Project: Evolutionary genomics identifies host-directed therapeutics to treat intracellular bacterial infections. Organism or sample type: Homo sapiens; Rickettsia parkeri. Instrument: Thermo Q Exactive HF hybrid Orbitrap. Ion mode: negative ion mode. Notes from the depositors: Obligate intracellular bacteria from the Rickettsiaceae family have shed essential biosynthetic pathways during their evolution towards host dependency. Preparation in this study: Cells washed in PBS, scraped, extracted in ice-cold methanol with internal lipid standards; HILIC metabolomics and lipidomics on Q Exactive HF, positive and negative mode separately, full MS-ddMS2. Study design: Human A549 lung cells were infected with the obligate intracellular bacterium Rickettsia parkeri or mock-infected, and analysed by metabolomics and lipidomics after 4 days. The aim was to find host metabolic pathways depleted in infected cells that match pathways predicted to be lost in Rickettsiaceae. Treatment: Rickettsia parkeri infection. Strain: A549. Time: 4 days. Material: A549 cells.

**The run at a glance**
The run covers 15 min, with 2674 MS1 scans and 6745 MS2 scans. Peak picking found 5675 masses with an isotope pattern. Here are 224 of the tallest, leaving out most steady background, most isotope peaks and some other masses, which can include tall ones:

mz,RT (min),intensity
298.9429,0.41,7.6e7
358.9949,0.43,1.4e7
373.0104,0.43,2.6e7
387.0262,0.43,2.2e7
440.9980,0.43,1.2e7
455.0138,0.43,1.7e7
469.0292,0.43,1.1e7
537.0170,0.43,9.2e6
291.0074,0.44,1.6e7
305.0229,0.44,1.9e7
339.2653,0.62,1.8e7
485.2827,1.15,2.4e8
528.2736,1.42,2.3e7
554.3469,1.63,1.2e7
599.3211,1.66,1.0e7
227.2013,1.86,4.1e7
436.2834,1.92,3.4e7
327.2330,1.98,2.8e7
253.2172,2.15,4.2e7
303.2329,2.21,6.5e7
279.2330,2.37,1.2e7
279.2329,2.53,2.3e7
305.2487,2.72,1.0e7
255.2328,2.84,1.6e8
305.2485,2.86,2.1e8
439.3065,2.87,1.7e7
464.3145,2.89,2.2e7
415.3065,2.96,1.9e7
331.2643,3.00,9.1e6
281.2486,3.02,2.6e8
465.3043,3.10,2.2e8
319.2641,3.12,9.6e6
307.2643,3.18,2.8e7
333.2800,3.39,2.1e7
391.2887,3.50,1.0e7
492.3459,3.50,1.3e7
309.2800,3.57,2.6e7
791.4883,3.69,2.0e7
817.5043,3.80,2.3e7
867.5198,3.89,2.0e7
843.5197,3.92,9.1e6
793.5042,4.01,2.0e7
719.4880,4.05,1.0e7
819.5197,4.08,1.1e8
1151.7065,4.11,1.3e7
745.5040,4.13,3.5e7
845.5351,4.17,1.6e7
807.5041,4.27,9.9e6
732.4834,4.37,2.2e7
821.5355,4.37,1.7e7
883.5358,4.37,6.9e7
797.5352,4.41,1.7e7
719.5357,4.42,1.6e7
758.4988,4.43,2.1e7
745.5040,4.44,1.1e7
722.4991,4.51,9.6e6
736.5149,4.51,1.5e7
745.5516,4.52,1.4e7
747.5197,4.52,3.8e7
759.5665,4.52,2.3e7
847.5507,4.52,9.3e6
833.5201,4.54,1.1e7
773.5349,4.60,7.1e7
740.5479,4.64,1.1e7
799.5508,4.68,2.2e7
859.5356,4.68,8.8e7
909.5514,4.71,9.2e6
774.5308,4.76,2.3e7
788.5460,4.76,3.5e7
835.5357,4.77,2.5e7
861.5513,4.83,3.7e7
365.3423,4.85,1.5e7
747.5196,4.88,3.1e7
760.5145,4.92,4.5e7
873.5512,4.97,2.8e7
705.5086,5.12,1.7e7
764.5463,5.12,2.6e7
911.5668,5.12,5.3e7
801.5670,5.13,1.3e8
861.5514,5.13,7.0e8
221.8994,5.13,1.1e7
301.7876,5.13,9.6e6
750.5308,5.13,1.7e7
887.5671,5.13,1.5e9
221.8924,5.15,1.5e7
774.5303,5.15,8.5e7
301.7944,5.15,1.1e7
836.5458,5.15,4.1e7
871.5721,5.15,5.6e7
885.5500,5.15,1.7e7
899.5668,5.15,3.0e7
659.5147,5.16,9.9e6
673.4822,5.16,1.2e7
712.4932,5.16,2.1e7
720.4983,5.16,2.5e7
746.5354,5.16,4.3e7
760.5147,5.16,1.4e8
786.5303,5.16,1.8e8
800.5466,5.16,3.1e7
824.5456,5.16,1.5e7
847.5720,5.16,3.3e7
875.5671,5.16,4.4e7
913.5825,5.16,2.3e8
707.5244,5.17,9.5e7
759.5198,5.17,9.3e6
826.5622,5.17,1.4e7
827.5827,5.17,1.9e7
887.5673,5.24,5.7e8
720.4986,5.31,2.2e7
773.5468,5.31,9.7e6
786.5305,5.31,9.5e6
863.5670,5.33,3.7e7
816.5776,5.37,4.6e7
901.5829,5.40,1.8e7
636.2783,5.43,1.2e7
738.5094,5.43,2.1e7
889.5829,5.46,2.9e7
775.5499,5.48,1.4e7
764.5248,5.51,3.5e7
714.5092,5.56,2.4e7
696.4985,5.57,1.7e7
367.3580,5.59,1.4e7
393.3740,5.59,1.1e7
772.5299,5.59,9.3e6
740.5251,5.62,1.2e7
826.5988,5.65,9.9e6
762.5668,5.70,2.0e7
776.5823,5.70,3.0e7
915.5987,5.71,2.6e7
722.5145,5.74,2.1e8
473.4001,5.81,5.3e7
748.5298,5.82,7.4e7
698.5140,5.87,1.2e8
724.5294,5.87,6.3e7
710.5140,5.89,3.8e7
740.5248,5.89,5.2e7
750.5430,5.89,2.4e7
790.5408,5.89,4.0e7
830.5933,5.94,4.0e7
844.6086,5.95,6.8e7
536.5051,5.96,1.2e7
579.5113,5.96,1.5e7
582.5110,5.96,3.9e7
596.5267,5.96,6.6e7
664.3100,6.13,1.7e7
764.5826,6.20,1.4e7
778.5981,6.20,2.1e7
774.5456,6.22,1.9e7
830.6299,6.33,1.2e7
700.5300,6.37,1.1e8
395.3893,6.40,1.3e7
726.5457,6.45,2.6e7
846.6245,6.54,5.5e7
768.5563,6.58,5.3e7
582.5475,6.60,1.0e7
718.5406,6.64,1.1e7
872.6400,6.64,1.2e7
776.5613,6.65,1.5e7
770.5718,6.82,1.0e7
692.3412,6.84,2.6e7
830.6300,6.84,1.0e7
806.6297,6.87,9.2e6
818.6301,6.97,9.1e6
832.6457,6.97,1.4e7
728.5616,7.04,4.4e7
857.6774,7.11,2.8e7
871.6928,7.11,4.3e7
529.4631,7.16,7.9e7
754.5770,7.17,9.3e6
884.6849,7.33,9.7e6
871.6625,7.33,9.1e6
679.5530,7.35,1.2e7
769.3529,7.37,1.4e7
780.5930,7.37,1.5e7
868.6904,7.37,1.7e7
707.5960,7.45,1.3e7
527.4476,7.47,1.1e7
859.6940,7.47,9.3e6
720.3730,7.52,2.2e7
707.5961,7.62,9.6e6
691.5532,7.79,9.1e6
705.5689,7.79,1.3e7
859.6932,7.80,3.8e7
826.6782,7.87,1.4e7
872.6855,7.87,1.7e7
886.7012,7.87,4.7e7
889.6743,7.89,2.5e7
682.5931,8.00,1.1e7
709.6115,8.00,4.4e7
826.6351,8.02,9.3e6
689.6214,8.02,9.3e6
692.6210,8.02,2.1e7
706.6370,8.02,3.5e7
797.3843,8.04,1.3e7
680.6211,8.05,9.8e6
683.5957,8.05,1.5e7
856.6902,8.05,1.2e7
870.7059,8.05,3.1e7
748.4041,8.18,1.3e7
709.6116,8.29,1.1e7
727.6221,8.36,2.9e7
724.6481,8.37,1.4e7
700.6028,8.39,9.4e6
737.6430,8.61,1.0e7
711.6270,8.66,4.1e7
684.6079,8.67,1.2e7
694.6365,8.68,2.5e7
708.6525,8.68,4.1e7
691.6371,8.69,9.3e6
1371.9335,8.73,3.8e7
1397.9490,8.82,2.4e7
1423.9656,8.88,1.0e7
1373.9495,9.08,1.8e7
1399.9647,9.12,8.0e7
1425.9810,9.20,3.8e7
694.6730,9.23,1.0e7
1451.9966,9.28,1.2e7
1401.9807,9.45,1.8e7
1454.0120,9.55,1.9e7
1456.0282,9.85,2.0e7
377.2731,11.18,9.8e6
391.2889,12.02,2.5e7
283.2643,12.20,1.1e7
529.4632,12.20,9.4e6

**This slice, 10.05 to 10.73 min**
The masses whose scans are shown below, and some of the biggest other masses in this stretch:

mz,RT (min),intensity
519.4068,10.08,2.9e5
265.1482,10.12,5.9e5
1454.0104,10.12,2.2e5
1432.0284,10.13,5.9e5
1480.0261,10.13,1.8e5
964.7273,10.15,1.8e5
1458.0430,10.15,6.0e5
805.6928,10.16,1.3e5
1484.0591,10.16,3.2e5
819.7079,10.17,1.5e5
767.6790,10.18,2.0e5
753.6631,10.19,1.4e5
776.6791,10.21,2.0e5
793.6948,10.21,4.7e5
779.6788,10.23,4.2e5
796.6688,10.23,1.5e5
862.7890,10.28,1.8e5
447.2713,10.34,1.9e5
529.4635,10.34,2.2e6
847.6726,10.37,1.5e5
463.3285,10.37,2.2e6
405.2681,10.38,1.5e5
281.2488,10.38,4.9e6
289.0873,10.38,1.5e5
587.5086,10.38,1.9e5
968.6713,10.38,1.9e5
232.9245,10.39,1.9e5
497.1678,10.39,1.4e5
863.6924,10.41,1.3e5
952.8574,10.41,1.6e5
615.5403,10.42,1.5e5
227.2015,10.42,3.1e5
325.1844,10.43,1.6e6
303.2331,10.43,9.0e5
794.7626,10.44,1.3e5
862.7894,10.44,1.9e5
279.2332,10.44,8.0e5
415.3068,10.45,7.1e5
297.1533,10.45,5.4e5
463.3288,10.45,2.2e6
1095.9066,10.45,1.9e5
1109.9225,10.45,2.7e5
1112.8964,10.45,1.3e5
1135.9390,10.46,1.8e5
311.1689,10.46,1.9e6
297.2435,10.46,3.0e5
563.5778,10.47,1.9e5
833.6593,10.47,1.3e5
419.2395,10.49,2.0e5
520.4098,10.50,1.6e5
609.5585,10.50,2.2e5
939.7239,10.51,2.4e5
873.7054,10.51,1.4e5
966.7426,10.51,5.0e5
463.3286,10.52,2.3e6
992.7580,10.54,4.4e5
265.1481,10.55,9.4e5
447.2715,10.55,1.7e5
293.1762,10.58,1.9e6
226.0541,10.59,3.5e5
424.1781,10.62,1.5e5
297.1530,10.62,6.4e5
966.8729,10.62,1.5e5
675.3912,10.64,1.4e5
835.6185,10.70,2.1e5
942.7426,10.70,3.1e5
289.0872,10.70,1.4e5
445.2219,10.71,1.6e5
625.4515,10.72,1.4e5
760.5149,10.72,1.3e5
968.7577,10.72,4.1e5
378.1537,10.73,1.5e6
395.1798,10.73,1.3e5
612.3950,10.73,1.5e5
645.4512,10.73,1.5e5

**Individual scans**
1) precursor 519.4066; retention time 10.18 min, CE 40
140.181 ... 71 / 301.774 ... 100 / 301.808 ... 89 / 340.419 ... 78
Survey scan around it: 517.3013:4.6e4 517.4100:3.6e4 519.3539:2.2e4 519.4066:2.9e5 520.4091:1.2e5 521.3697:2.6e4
Tentative composition C32H55O5-. Some main peaks are unassigned, so the spectrum may be mixed.

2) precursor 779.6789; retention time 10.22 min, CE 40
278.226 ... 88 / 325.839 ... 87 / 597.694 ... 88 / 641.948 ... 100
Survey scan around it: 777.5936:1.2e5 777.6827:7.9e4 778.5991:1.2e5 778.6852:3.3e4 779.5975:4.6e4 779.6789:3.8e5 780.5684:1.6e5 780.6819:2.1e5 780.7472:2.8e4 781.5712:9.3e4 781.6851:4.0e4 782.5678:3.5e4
Tentative composition C48H91O7-. A better scan would help confirm this. Some main peaks are unassigned, so the spectrum may be mixed.

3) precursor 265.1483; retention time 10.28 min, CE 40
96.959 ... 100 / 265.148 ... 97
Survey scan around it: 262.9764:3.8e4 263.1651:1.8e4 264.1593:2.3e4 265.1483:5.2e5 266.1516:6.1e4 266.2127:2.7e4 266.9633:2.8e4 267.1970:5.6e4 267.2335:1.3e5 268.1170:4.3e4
Tentative composition C12H25O4S-. A better scan would help confirm this.

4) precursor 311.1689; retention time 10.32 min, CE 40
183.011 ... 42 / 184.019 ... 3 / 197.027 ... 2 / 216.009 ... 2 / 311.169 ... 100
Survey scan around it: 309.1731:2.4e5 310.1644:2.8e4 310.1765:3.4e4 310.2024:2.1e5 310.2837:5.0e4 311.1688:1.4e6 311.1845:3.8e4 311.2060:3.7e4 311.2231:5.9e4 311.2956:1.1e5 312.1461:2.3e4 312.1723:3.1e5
C17H27O3S-; most likely C17H28O3S as [M-H]-. No structure assigned.
Peaks:
- 183.011: C8H7O3S-
- 197.027: C9H9O3S-
- 311.169: C17H27O3S- precursor
Structure candidates for C17H28O3S [M-H]-, most likely first:
- 0.13 4-undecan-3-ylbenzenesulfonic acid, CCCCCCCCC(CC)c1ccc(S(=O)(=O)O)cc1
- 0.11 4-undecan-6-ylbenzenesulfonic acid, CCCCCC(CCCCC)c1ccc(S(=O)(=O)O)cc1
- 0.07 C11-LAS, CCCCCCC(CCCC)c1ccc(S(=O)(=O)O)cc1
- 0.07 4-undecan-2-ylbenzenesulfonic acid, CCCCCCCCCC(C)c1ccc(S(=O)(=O)O)cc1
- 0.62 none of these

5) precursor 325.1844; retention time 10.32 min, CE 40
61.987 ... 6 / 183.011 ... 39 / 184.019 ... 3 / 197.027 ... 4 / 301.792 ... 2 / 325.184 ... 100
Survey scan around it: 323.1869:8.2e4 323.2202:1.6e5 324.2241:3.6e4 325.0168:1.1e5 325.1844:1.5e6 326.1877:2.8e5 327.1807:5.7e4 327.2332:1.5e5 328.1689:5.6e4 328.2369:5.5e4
The ion is C18H29O3S-.
Peaks:
- 183.011: C8H7O3S-
- 197.027: C9H9O3S-
- 325.184: C18H29O3S- precursor

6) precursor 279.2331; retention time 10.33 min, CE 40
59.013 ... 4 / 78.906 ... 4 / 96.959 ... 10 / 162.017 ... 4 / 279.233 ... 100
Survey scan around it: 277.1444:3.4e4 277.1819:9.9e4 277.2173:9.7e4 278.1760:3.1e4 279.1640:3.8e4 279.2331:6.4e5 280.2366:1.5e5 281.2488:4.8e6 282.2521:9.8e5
Tentative composition C18H31O2-. A better scan would help confirm this.

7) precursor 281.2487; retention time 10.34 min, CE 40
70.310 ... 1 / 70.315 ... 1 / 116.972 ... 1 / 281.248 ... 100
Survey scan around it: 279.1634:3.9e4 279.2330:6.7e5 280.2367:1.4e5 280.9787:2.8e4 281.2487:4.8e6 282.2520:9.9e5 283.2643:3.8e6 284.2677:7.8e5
Tentative composition C18H33O2-. A better scan would help confirm this.

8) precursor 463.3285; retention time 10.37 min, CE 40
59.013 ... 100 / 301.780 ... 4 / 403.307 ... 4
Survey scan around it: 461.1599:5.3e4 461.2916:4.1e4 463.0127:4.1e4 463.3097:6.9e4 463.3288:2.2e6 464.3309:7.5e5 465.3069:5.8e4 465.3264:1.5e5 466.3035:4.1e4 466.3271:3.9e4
Tentative composition C24H47O8-. A better scan would help confirm this.

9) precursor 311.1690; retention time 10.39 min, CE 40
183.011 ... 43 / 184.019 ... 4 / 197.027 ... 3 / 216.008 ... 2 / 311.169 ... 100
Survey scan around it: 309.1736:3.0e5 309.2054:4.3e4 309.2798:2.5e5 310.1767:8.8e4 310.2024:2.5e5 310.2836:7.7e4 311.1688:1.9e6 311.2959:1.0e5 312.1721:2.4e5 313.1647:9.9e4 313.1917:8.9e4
C17H27O3S-; most likely C17H28O3S as [M-H]-. No structure assigned.
Peaks:
- 183.011: C8H7O3S-
- 311.169: C17H27O3S- precursor
Structure candidates for C17H28O3S [M-H]-, most likely first:
- 0.13 4-undecan-3-ylbenzenesulfonic acid, CCCCCCCCC(CC)c1ccc(S(=O)(=O)O)cc1
- 0.11 4-undecan-6-ylbenzenesulfonic acid, CCCCCC(CCCCC)c1ccc(S(=O)(=O)O)cc1
- 0.07 C11-LAS, CCCCCCC(CCCC)c1ccc(S(=O)(=O)O)cc1
- 0.07 4-undecan-2-ylbenzenesulfonic acid, CCCCCCCCCC(C)c1ccc(S(=O)(=O)O)cc1
- 0.62 none of these

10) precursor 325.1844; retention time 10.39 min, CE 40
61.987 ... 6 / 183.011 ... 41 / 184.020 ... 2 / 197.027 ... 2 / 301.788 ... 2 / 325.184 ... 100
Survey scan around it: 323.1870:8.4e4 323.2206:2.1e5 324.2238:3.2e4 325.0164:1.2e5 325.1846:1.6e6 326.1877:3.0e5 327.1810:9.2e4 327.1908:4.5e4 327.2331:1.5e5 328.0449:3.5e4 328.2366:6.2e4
The ion is C18H29O3S-.
Peaks:
- 183.011: C8H7O3S-
- 197.027: C9H9O3S-
- 325.184: C18H29O3S- precursor

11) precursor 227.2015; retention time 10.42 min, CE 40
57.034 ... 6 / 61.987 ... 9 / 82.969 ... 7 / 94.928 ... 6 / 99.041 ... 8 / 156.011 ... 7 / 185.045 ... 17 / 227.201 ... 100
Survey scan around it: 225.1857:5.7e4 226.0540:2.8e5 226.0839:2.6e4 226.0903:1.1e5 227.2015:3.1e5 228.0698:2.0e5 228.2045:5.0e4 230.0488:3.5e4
Tentative composition C14H27O2-. A better scan would help confirm this.

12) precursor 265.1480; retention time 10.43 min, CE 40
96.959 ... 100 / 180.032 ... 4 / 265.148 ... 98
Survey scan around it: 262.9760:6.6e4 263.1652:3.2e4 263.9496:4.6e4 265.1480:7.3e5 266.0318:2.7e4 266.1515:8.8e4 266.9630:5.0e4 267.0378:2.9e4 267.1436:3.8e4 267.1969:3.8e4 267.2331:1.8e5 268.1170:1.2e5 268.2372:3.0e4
C12H25O4S-; most likely C12H26O4S as [M-H]-. No structure assigned. Class: Organic sulfuric acids and derivatives. A better scan would help confirm this.
Peaks:
- 96.959: HO4S-
- 265.148: C12H25O4S- precursor
Structure candidates for C12H26O4S [M-H]-, most likely first:
- 0.25 Dodecyl sulfate, CCCCCCCCCCCCOS(=O)(=O)O
- 0.75 none of these

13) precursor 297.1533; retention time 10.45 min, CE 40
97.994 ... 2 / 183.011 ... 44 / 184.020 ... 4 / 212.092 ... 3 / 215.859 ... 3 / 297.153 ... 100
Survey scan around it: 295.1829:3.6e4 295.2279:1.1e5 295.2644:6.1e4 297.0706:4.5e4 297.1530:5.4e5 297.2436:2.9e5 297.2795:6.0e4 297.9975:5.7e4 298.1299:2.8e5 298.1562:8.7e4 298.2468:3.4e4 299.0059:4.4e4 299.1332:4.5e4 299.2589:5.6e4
Likely metal adduct ion.

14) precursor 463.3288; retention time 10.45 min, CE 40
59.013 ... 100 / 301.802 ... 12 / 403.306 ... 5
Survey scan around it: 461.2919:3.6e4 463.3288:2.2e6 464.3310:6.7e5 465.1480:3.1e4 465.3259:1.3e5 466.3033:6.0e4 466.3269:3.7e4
Tentative composition C24H47O8-. A better scan would help confirm this.

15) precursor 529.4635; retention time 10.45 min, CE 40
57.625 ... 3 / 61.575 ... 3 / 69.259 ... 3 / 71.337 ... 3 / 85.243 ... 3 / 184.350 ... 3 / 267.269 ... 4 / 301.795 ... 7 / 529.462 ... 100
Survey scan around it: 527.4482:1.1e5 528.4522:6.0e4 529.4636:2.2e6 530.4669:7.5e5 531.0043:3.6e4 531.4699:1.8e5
Tentative composition C35H61O3-.

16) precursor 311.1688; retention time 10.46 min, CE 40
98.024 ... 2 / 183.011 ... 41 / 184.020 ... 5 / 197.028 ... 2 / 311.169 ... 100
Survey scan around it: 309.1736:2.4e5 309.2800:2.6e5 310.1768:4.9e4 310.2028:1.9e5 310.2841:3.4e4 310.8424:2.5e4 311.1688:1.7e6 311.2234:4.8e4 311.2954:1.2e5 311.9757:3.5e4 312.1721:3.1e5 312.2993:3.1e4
C17H27O3S-; most likely C17H28O3S as [M-H]-. No structure assigned.
Peaks:
- 183.011: C8H7O3S-
- 184.020: C8H8O3S-•
- 197.028: C9H9O3S-
- 311.169: C17H27O3S- precursor
Structure candidates for C17H28O3S [M-H]-, most likely first:
- 0.13 4-undecan-3-ylbenzenesulfonic acid, CCCCCCCCC(CC)c1ccc(S(=O)(=O)O)cc1
- 0.11 4-undecan-6-ylbenzenesulfonic acid, CCCCCC(CCCCC)c1ccc(S(=O)(=O)O)cc1
- 0.07 C11-LAS, CCCCCCC(CCCC)c1ccc(S(=O)(=O)O)cc1
- 0.07 4-undecan-2-ylbenzenesulfonic acid, CCCCCCCCCC(C)c1ccc(S(=O)(=O)O)cc1
- 0.62 none of these

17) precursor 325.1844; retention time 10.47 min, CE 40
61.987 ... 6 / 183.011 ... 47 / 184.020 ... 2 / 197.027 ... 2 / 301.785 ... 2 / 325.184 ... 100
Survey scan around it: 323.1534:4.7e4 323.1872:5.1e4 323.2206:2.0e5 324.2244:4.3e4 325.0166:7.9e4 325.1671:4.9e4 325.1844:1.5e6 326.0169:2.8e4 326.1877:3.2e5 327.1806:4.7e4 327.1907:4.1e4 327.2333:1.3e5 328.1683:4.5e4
The ion is C18H29O3S-.
Peaks:
- 183.011: C8H7O3S-
- 325.184: C18H29O3S- precursor

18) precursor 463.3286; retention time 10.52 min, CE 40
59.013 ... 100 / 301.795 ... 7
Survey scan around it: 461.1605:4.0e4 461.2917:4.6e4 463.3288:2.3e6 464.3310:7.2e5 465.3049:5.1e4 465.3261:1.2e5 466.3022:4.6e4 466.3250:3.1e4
Tentative composition C24H47O8-. A better scan would help confirm this.

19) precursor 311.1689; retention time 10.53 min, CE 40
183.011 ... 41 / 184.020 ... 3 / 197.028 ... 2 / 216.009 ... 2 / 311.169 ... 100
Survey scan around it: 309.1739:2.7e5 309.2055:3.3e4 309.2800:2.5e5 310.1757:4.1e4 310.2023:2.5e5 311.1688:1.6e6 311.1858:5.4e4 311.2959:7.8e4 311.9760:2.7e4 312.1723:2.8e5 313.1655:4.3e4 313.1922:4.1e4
C17H27O3S-; most likely C17H28O3S as [M-H]-. No structure assigned.
Peaks:
- 183.011: C8H7O3S-
- 197.028: C9H9O3S-
- 311.169: C17H27O3S- precursor
Structure candidates for C17H28O3S [M-H]-, most likely first:
- 0.13 4-undecan-3-ylbenzenesulfonic acid, CCCCCCCCC(CC)c1ccc(S(=O)(=O)O)cc1
- 0.11 4-undecan-6-ylbenzenesulfonic acid, CCCCCC(CCCCC)c1ccc(S(=O)(=O)O)cc1
- 0.07 C11-LAS, CCCCCCC(CCCC)c1ccc(S(=O)(=O)O)cc1
- 0.07 4-undecan-2-ylbenzenesulfonic acid, CCCCCCCCCC(C)c1ccc(S(=O)(=O)O)cc1
- 0.62 none of these

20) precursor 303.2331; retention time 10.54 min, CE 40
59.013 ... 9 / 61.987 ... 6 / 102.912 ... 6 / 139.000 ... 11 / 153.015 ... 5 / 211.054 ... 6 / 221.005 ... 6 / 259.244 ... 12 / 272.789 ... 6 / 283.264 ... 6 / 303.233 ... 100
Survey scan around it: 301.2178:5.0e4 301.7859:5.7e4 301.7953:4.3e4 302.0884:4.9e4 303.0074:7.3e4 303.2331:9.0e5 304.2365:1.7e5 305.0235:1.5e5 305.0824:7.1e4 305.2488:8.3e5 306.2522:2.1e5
Tentative composition C20H31O2-.

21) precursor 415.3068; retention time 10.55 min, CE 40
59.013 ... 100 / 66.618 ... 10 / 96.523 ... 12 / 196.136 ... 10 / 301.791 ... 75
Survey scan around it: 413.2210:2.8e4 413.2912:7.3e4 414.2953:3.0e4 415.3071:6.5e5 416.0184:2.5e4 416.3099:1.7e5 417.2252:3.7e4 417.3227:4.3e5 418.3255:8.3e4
Tentative composition C23H43O6-. A better scan would help confirm this.

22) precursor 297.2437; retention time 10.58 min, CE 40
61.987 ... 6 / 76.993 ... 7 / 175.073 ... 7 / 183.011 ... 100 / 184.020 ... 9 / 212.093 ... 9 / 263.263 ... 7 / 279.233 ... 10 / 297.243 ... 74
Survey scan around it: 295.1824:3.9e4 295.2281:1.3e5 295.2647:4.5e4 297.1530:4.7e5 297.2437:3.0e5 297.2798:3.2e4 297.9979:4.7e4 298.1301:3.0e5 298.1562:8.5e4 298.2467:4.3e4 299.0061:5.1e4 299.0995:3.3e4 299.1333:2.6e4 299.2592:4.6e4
The ion is C18H33O3-. The spectrum may be mixed.

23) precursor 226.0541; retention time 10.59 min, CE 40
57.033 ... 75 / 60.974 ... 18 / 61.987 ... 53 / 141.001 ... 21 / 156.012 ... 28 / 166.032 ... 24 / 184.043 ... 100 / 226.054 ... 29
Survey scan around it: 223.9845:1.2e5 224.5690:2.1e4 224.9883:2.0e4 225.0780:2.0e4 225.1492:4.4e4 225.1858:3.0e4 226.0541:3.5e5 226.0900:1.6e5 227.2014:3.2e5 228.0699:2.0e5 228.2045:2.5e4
Losses from the precursor: C2H2O to 184.043, C2H4O2 to 166.032.

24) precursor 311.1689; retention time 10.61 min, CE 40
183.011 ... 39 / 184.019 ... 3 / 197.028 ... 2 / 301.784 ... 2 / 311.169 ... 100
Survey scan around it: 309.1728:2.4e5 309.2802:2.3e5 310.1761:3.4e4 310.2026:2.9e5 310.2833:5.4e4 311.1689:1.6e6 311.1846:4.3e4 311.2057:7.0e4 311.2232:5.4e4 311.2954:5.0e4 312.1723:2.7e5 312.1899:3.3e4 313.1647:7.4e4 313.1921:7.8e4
C17H27O3S-; most likely C17H28O3S as [M-H]-. No structure assigned.
Peaks:
- 183.011: C8H7O3S-
- 197.028: C9H9O3S-
- 311.169: C17H27O3S- precursor
Structure candidates for C17H28O3S [M-H]-, most likely first:
- 0.13 4-undecan-3-ylbenzenesulfonic acid, CCCCCCCCC(CC)c1ccc(S(=O)(=O)O)cc1
- 0.11 4-undecan-6-ylbenzenesulfonic acid, CCCCCC(CCCCC)c1ccc(S(=O)(=O)O)cc1
- 0.07 C11-LAS, CCCCCCC(CCCC)c1ccc(S(=O)(=O)O)cc1
- 0.07 4-undecan-2-ylbenzenesulfonic acid, CCCCCCCCCC(C)c1ccc(S(=O)(=O)O)cc1
- 0.62 none of these

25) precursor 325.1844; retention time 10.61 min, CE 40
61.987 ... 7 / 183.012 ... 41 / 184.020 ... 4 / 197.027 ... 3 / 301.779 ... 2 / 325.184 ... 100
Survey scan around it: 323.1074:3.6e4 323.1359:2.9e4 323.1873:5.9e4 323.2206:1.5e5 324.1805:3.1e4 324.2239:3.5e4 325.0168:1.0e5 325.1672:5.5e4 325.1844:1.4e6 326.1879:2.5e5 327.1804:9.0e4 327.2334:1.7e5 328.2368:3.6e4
The ion is C18H29O3S-.
Peaks:
- 183.012: C8H7O3S-
- 197.027: C9H9O3S-
- 325.184: C18H29O3S- precursor

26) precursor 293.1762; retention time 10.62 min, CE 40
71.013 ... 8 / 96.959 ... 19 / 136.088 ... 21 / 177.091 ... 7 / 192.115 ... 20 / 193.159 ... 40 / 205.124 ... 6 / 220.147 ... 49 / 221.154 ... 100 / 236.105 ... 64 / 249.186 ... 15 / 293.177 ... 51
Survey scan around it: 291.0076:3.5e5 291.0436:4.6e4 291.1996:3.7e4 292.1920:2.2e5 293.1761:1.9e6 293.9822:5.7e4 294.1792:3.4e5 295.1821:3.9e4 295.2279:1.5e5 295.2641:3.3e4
Precursor ion composition C17H25O4-; no structure assigned.
Peaks:
- 71.013: C3H3O2-
- 136.088: C9H12O-•
- 177.091: C11H13O2-
- 192.115: C12H16O2-•
- 193.159: C13H21O-
- 205.124: C13H17O2- (C4H8O2 lost)
- 220.147: C14H20O2-•
- 221.154: C14H21O2- (C3H4O2 lost)
- 236.105: C13H16O4-•
- 249.186: C16H25O2- (CO2 lost)
- 293.177: C17H25O4- precursor

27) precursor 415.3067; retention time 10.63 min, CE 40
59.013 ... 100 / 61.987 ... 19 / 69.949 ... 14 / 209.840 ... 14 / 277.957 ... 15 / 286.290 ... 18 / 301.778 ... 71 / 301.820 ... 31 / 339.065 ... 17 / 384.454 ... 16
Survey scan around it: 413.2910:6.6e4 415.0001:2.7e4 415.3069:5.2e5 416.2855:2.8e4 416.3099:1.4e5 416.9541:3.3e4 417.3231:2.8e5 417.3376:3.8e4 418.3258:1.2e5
Tentative composition C23H43O6-. A better scan would help confirm this. Some main peaks are unassigned, so the spectrum may be mixed.

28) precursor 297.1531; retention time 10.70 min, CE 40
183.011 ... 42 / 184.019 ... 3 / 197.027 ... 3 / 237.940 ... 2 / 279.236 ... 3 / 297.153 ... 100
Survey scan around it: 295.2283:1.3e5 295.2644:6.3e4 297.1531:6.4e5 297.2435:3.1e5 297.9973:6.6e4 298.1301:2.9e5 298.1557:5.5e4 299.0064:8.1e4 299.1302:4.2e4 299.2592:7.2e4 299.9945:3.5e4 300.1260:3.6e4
C16H25O3S-; most likely C16H26O3S as [M-H]-. No structure assigned.
Peaks:
- 183.011: C8H7O3S-
- 197.027: C9H9O3S-
- 297.153: C16H25O3S- precursor
Structure candidates for C16H26O3S [M-H]-, most likely first:
- 0.19 4-decan-3-ylbenzenesulfonic acid, CCCCCCCC(CC)c1ccc(S(=O)(=O)O)cc1
- 0.07 4-decan-2-ylbenzenesulfonic acid, CCCCCCCCC(C)c1ccc(S(=O)(=O)O)cc1
- 0.05 4-decylbenzenesulfonic acid, CCCCCCCCCCc1ccc(S(=O)(=O)O)cc1
- 0.04 4-decan-5-ylbenzenesulfonic acid, CCCCCC(CCCC)c1ccc(S(=O)(=O)O)cc1
- 0.04 C10-LAS, CCCCCCC(CCC)c1ccc(S(=O)(=O)O)cc1
- 0.61 none of these

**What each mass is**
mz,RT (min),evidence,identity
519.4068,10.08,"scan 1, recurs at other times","tentatively C32H55O5- (the spectrum may be mixed) (perhaps background, or a peak's tail)"
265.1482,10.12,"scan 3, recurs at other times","tentatively C12H25O4S- (perhaps background, or a peak's tail)"
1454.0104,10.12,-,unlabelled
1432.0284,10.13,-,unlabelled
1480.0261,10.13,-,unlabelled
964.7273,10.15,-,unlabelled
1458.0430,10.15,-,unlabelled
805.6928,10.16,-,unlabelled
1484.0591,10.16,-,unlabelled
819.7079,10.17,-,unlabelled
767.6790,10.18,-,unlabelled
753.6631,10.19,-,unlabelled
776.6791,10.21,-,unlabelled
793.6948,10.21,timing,probably [M+CH3COO]- of the molecule that gives 779.6788 (tentatively C47H90O5)
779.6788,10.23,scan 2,"tentatively C48H91O7- (the spectrum may be mixed), which with 793.6948 and 796.6688 fits [M+HCOO]- of C47H90O5"
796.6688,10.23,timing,probably [M+NO3]- of the molecule that gives 779.6788 (tentatively C47H90O5)
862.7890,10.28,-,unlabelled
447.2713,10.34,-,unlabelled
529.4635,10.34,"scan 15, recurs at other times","tentatively C35H61O3- (perhaps background, or a peak's tail)"
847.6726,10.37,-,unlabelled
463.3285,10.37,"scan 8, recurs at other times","tentatively C24H47O8- (perhaps background, or a peak's tail)"
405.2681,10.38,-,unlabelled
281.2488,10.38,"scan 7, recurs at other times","tentatively C18H33O2- (perhaps background, or a peak's tail)"
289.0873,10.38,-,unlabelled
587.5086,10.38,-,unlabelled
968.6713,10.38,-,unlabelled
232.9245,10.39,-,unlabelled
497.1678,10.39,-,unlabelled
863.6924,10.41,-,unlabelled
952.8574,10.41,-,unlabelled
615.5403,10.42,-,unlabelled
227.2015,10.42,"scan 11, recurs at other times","tentatively C14H27O2- (perhaps background, or a peak's tail)"
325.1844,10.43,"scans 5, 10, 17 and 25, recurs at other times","C18H29O3S- (perhaps background, or a peak's tail)"
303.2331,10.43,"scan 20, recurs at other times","tentatively C20H31O2- (perhaps background, or a peak's tail)"
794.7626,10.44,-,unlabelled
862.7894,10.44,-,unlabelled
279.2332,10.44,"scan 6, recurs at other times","tentatively C18H31O2- (perhaps background, or a peak's tail)"
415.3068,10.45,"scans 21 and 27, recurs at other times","tentatively C23H43O6- (perhaps background, or a peak's tail)"
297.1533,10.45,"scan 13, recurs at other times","probably a metal adduct ion (perhaps background, or a peak's tail)"
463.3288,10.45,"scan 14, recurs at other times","tentatively C24H47O8- (perhaps background, or a peak's tail)"
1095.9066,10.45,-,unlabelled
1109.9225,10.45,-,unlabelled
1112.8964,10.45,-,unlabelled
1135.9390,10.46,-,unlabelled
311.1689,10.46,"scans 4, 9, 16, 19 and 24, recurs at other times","probably C17H28O3S [M-H]- (perhaps background, or a peak's tail)"
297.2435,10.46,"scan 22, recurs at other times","probably C18H33O3- (the spectrum may be mixed) (perhaps background, or a peak's tail)"
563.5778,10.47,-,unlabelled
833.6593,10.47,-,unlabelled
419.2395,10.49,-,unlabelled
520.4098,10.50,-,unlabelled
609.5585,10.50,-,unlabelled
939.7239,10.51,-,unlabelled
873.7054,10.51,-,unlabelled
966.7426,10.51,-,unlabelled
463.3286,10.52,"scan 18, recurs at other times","tentatively C24H47O8- (perhaps background, or a peak's tail)"
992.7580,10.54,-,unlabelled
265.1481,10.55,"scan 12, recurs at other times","probably C12H26O4S [M-H]- (perhaps background, or a peak's tail)"
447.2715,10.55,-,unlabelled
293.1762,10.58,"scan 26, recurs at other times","C17H25O4- (perhaps background, or a peak's tail)"
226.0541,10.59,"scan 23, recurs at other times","unlabelled (perhaps background, or a peak's tail)"
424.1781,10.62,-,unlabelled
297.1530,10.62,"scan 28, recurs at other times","probably C16H26O3S [M-H]- (perhaps background, or a peak's tail)"
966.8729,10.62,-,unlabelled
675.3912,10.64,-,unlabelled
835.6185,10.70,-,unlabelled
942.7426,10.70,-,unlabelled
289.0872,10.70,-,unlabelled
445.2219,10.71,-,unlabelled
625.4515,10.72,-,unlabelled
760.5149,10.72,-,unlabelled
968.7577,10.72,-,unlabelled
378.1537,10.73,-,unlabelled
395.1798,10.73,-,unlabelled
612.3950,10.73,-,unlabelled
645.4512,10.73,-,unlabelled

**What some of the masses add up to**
- At 10.23 min, 3 masses probably come from one molecule, C47H90O5: 779.6788 [M+HCOO]-, 793.6948 [M+CH3COO]- and 796.6688 [M+NO3]-.